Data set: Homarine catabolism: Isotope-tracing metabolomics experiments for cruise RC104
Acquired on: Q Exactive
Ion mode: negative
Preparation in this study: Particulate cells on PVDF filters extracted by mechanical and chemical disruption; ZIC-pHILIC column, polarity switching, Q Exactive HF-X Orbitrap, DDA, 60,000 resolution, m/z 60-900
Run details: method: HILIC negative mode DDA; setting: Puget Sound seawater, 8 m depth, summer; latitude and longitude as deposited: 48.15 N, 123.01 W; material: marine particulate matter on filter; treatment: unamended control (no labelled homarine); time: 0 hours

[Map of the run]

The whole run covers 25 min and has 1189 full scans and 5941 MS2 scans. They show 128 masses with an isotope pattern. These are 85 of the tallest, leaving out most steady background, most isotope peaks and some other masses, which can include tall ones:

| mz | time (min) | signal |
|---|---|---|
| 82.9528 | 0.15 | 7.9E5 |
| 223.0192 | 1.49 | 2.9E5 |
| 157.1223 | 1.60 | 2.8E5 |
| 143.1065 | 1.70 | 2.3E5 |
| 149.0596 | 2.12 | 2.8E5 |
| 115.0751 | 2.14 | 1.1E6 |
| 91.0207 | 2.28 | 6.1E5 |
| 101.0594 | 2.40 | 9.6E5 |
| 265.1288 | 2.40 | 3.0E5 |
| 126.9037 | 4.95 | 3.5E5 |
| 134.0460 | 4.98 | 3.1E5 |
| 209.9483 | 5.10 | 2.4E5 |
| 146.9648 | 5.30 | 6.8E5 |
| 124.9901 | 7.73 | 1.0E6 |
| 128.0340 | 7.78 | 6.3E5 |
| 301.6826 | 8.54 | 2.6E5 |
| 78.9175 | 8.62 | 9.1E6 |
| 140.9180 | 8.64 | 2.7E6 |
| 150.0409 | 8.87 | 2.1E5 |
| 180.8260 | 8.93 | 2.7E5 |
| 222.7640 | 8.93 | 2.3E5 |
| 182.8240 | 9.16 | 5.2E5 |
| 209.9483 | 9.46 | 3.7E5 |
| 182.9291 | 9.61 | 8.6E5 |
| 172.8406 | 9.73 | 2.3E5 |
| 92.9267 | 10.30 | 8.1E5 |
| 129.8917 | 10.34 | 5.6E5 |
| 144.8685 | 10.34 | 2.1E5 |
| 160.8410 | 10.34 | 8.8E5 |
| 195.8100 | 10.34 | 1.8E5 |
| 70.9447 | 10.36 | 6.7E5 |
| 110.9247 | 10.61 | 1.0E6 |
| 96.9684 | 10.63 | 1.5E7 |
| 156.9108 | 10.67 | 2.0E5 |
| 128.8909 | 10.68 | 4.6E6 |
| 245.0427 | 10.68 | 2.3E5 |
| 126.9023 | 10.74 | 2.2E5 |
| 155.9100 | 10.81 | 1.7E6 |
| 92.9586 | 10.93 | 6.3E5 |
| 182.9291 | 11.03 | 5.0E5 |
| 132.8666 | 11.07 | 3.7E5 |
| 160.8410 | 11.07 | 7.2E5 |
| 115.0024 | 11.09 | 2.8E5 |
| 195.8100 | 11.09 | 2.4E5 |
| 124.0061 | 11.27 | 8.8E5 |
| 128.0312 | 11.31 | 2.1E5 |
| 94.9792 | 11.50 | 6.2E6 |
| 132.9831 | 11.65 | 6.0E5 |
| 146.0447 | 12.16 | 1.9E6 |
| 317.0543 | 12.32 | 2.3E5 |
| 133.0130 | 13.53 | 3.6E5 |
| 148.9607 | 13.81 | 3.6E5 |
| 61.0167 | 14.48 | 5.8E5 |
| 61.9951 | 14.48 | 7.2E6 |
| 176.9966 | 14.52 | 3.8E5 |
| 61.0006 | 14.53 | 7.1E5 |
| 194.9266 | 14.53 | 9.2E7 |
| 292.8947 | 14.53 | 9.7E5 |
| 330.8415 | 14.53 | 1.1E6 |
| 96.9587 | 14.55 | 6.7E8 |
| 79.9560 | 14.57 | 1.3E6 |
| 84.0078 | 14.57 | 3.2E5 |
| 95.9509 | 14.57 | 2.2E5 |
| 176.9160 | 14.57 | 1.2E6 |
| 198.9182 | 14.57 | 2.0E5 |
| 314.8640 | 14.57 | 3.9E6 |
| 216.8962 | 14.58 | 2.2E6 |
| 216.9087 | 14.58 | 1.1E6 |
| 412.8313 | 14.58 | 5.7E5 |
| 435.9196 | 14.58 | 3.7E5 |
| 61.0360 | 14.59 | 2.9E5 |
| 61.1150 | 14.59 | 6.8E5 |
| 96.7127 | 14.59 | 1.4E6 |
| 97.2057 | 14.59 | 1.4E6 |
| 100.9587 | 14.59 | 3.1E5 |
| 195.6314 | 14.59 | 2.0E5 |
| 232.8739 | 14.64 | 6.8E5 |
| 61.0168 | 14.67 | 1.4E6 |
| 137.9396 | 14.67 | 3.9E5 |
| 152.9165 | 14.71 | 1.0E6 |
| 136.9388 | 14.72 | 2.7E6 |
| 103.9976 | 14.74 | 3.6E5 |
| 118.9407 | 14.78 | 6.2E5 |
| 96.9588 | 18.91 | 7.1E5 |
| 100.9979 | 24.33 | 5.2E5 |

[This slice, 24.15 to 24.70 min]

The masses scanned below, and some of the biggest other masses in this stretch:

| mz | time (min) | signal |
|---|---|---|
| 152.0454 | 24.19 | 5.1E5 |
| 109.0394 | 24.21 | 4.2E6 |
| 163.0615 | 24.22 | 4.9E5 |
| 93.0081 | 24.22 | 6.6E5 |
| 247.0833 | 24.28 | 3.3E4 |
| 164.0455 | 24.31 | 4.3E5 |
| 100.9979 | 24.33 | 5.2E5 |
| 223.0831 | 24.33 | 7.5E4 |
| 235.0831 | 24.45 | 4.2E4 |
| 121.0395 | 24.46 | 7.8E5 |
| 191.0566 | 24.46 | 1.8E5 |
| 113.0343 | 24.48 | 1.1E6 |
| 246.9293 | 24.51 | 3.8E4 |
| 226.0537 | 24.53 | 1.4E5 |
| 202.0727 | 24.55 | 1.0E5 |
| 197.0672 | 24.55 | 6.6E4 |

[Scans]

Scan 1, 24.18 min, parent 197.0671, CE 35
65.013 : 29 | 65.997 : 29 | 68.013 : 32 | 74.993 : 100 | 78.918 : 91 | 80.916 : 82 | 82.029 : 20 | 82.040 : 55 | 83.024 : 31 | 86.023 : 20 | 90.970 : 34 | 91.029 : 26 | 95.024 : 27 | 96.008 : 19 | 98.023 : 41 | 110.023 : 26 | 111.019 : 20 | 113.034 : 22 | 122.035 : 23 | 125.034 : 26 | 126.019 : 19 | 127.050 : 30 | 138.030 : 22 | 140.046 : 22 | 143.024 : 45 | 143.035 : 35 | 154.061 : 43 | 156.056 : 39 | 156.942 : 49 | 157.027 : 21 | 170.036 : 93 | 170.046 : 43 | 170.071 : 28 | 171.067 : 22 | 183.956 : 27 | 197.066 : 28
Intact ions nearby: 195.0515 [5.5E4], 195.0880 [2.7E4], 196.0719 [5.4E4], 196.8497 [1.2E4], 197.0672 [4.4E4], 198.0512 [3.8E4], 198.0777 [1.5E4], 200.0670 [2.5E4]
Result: Losses from the precursor: HNCO to 154.061, 3 H2O to 143.035, C2H5NO2 to 122.035.

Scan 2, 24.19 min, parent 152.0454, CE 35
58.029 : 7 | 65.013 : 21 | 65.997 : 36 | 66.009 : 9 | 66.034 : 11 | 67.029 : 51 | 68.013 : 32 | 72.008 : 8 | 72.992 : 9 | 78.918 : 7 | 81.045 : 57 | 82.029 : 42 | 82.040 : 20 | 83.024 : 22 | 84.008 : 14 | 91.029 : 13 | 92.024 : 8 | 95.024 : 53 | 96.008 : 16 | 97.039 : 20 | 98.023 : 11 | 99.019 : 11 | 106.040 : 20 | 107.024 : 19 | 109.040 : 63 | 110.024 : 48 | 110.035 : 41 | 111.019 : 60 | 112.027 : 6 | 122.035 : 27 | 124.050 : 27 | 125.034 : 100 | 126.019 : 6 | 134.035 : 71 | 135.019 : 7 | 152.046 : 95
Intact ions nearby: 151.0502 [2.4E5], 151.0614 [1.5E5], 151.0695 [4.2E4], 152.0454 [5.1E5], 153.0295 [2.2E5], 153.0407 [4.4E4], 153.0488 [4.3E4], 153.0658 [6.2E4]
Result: Ion formula probably C6H6N3O2-.

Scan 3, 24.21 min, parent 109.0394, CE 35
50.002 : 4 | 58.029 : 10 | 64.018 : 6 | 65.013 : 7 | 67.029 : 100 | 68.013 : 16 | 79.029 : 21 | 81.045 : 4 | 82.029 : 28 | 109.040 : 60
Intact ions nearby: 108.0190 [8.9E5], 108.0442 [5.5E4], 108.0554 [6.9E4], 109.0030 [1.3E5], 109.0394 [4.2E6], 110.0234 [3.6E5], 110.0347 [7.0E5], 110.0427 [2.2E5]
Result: Losses from the precursor: HCN to 82.029, CH2O to 79.029, C2H2O to 67.029.

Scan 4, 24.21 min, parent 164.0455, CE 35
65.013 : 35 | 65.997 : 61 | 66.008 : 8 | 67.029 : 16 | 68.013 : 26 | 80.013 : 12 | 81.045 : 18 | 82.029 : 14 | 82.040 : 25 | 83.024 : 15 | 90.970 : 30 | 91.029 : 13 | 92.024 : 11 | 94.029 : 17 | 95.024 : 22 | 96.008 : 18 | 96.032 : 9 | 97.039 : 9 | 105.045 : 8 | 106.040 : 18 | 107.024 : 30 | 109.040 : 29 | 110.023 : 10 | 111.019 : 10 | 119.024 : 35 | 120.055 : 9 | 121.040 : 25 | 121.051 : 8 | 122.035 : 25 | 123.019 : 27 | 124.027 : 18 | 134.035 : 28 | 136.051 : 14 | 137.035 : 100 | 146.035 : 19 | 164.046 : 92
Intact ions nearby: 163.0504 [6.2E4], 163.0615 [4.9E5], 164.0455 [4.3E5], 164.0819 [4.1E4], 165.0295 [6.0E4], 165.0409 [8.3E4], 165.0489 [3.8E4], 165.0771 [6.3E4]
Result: Losses from the precursor: HCN to 137.035, CH2O to 134.035, C2H2O to 122.035, CH3NO to 119.024.

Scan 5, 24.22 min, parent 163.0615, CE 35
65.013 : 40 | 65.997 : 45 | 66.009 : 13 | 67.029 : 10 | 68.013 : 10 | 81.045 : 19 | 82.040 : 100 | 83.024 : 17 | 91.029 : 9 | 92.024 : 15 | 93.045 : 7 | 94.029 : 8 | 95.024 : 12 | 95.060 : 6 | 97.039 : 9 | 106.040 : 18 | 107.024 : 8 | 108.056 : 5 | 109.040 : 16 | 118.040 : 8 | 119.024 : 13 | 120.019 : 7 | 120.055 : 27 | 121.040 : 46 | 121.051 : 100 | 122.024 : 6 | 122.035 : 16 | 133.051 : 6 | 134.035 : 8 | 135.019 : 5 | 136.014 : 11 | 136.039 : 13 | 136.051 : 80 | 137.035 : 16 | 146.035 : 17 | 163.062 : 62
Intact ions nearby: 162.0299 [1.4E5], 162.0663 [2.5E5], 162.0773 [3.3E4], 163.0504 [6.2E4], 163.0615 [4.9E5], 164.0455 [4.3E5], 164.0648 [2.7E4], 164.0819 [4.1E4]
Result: Losses from the precursor: NH3 to 146.035, HCN to 136.051, C2H2O to 121.051, HNCO to 120.055. Small ions: 133.051 C5H9O4-, 121.051 C4H9O4-.

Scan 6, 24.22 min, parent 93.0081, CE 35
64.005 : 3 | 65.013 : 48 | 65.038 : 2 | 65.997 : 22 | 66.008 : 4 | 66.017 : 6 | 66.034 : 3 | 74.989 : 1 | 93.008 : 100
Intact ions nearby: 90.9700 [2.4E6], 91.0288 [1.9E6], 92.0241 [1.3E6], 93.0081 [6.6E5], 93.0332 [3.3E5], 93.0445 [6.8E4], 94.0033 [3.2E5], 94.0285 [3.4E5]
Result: Losses from the precursor: HCN to 65.997, CO to 65.013.

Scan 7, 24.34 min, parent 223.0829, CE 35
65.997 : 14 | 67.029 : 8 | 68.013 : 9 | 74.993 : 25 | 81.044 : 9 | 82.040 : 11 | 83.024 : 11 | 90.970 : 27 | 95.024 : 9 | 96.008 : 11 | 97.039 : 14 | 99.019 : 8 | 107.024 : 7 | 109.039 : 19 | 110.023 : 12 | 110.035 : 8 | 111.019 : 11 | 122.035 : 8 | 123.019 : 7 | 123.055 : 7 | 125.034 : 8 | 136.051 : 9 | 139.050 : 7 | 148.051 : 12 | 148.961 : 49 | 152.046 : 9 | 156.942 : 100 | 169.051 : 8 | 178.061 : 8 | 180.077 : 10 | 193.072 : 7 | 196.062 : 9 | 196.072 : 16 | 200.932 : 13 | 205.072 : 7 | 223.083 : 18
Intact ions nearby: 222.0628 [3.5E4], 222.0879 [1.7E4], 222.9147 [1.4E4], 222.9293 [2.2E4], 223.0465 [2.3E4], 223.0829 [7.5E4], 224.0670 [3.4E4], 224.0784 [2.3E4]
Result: Losses from the precursor: HCN to 196.072, HNCO to 180.077, C2H5NO2 to 148.051.

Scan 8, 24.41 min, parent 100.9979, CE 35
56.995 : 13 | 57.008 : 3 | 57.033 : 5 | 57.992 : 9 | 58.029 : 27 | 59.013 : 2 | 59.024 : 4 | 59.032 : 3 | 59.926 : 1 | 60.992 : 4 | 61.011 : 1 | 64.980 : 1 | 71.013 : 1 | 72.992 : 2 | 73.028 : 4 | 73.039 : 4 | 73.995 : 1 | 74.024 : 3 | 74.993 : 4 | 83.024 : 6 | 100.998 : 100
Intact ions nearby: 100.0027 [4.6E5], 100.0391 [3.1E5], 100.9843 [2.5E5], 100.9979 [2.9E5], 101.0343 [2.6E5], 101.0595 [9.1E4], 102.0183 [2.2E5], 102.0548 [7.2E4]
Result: Losses from the precursor: HNCO to 57.992. The spectrum may be mixed.

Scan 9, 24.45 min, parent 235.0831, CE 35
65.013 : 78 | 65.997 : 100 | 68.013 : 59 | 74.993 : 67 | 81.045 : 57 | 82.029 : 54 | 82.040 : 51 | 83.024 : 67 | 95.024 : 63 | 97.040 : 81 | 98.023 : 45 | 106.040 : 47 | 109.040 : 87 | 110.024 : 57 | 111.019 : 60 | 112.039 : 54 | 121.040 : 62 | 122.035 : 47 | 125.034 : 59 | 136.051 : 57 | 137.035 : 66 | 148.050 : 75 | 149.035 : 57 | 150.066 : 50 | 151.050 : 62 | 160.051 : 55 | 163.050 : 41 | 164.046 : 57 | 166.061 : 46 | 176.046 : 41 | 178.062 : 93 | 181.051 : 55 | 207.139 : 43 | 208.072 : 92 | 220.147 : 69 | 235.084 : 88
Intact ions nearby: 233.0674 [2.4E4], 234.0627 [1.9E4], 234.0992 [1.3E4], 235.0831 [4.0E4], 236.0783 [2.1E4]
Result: Ion formula probably C10H11N4O3-. A better scan would help confirm this.

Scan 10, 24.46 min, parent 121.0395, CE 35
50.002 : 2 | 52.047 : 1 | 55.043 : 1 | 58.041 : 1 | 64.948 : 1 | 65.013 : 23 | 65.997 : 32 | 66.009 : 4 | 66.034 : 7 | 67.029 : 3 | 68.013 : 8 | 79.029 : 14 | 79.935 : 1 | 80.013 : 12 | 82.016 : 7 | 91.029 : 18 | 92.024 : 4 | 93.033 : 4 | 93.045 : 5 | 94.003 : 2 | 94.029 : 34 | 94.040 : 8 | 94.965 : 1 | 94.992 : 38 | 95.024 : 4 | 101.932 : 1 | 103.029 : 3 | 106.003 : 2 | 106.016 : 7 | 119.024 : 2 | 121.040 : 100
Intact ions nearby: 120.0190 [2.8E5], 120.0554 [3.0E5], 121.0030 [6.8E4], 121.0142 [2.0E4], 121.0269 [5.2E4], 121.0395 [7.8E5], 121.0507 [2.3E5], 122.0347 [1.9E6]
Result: Losses from the precursor: HCN to 94.029, CO to 93.045, CH2O to 91.029, C2H2O to 79.029.

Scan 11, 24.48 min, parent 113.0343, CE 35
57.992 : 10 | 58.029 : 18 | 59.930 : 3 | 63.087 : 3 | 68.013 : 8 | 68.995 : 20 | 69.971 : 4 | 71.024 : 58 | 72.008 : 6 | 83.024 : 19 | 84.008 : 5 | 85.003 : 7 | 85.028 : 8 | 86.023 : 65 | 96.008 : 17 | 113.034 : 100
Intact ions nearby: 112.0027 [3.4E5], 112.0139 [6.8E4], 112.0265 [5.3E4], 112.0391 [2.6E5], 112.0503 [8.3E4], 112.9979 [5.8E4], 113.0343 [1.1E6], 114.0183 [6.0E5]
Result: Losses from the precursor: NH3 to 96.008, HCN to 86.023, CH2O to 83.024, C2H2O to 71.024.

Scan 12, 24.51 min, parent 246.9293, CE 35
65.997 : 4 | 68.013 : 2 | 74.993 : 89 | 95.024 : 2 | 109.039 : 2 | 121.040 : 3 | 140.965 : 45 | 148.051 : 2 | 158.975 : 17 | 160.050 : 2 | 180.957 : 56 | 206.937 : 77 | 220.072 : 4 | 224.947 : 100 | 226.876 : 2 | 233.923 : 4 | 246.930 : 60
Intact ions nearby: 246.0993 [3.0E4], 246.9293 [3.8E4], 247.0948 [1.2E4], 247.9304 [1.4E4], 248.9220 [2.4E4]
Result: Reads as inorganic or metal-containing ion.

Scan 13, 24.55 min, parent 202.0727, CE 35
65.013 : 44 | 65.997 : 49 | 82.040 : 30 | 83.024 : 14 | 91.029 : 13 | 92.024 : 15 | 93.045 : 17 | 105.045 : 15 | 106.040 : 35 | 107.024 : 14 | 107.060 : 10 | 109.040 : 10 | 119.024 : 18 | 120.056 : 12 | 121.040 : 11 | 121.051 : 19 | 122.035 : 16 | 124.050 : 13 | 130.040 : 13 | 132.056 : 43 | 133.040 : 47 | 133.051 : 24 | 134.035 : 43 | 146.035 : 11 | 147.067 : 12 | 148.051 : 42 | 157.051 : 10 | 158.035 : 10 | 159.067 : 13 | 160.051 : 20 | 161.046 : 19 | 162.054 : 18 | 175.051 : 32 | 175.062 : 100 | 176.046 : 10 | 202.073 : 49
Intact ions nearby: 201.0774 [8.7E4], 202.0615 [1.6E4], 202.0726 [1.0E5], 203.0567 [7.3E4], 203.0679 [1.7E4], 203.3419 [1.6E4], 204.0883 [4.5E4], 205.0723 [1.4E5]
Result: Losses from the precursor: HCN to 175.062, HNCO to 159.067, CH3NO to 157.051. Small ions: 161.046 C6H9O5-, 159.067 C7H11O4-, 157.051 C7H9O4-, 147.067 C6H11O4-, 133.051 C5H9O4-, 121.051 C4H9O4-.

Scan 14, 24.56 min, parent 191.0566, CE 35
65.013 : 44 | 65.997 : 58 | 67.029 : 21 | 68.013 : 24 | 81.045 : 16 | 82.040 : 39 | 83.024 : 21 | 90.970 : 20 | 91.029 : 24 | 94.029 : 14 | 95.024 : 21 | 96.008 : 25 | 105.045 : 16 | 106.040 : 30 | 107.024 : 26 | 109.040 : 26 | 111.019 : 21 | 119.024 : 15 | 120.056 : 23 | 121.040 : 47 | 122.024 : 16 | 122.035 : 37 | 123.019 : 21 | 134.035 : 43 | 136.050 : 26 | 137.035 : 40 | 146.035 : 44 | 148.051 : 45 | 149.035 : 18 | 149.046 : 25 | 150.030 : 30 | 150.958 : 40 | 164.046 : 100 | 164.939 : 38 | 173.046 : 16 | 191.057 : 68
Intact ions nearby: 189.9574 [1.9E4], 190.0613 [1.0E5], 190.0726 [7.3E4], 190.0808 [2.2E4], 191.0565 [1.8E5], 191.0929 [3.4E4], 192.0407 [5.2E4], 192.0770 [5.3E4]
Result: Ion formula probably C8H7N4O2-. This ion alone may not settle the call.

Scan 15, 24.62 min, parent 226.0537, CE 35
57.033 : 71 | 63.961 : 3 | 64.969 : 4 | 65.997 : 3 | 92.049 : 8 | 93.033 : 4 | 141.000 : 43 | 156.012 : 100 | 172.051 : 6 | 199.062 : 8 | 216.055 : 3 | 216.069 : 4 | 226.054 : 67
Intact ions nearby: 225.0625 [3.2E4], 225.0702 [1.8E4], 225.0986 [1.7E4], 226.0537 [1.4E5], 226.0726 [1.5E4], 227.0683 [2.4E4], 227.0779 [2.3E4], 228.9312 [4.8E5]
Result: Ion formula probably C10H12NO3S-. This spectrum alone may not be enough to confirm it.

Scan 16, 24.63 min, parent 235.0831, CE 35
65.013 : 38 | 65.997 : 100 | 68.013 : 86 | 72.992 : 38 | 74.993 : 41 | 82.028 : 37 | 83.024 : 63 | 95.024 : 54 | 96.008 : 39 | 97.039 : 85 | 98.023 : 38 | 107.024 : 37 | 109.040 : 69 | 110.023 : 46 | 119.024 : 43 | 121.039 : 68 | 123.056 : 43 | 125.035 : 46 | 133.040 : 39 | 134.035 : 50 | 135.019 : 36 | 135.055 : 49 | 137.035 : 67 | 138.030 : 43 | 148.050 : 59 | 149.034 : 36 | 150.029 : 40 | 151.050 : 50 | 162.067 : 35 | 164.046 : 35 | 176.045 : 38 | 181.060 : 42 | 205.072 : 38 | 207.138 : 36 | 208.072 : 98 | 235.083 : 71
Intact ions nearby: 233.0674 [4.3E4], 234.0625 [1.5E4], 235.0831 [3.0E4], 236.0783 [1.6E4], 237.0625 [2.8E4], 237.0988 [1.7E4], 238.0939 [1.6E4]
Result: Ion formula probably C10H11N4O3-. A better scan would help confirm this.

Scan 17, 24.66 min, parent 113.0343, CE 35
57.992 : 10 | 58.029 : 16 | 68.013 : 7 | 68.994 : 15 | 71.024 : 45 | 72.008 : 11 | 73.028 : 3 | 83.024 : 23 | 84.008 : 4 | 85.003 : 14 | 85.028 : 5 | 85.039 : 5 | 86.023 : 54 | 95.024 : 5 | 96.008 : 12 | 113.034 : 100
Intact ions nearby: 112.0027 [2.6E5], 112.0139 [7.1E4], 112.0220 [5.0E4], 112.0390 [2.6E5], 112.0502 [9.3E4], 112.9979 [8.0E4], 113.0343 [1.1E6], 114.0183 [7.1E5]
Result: Losses from the precursor: HCN to 86.023, C2H4 to 85.003, CH2O to 83.024, C2H2O to 71.024.

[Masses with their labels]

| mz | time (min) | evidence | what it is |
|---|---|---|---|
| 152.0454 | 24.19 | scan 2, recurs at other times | tentatively C6H6N3O2- (perhaps background, or a peak's tail) |
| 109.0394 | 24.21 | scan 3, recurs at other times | not assigned (perhaps background, or a peak's tail) |
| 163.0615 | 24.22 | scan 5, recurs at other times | not assigned (perhaps background, or a peak's tail) |
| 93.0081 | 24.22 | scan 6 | not assigned |
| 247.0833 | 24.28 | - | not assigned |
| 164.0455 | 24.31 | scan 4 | not assigned |
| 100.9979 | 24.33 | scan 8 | not assigned |
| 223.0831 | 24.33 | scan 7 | not assigned |
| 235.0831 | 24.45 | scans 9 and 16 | tentatively C10H11N4O3- |
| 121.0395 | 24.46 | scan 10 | not assigned |
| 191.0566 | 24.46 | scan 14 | tentatively C8H7N4O2- |
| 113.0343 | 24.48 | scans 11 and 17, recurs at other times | not assigned (perhaps background, or a peak's tail) |
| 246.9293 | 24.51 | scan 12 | probably an inorganic or metal-containing ion |
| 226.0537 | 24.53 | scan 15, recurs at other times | tentatively C10H12NO3S- (perhaps background, or a peak's tail) |
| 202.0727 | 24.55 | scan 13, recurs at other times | not assigned (perhaps background, or a peak's tail) |
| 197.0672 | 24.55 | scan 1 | not assigned |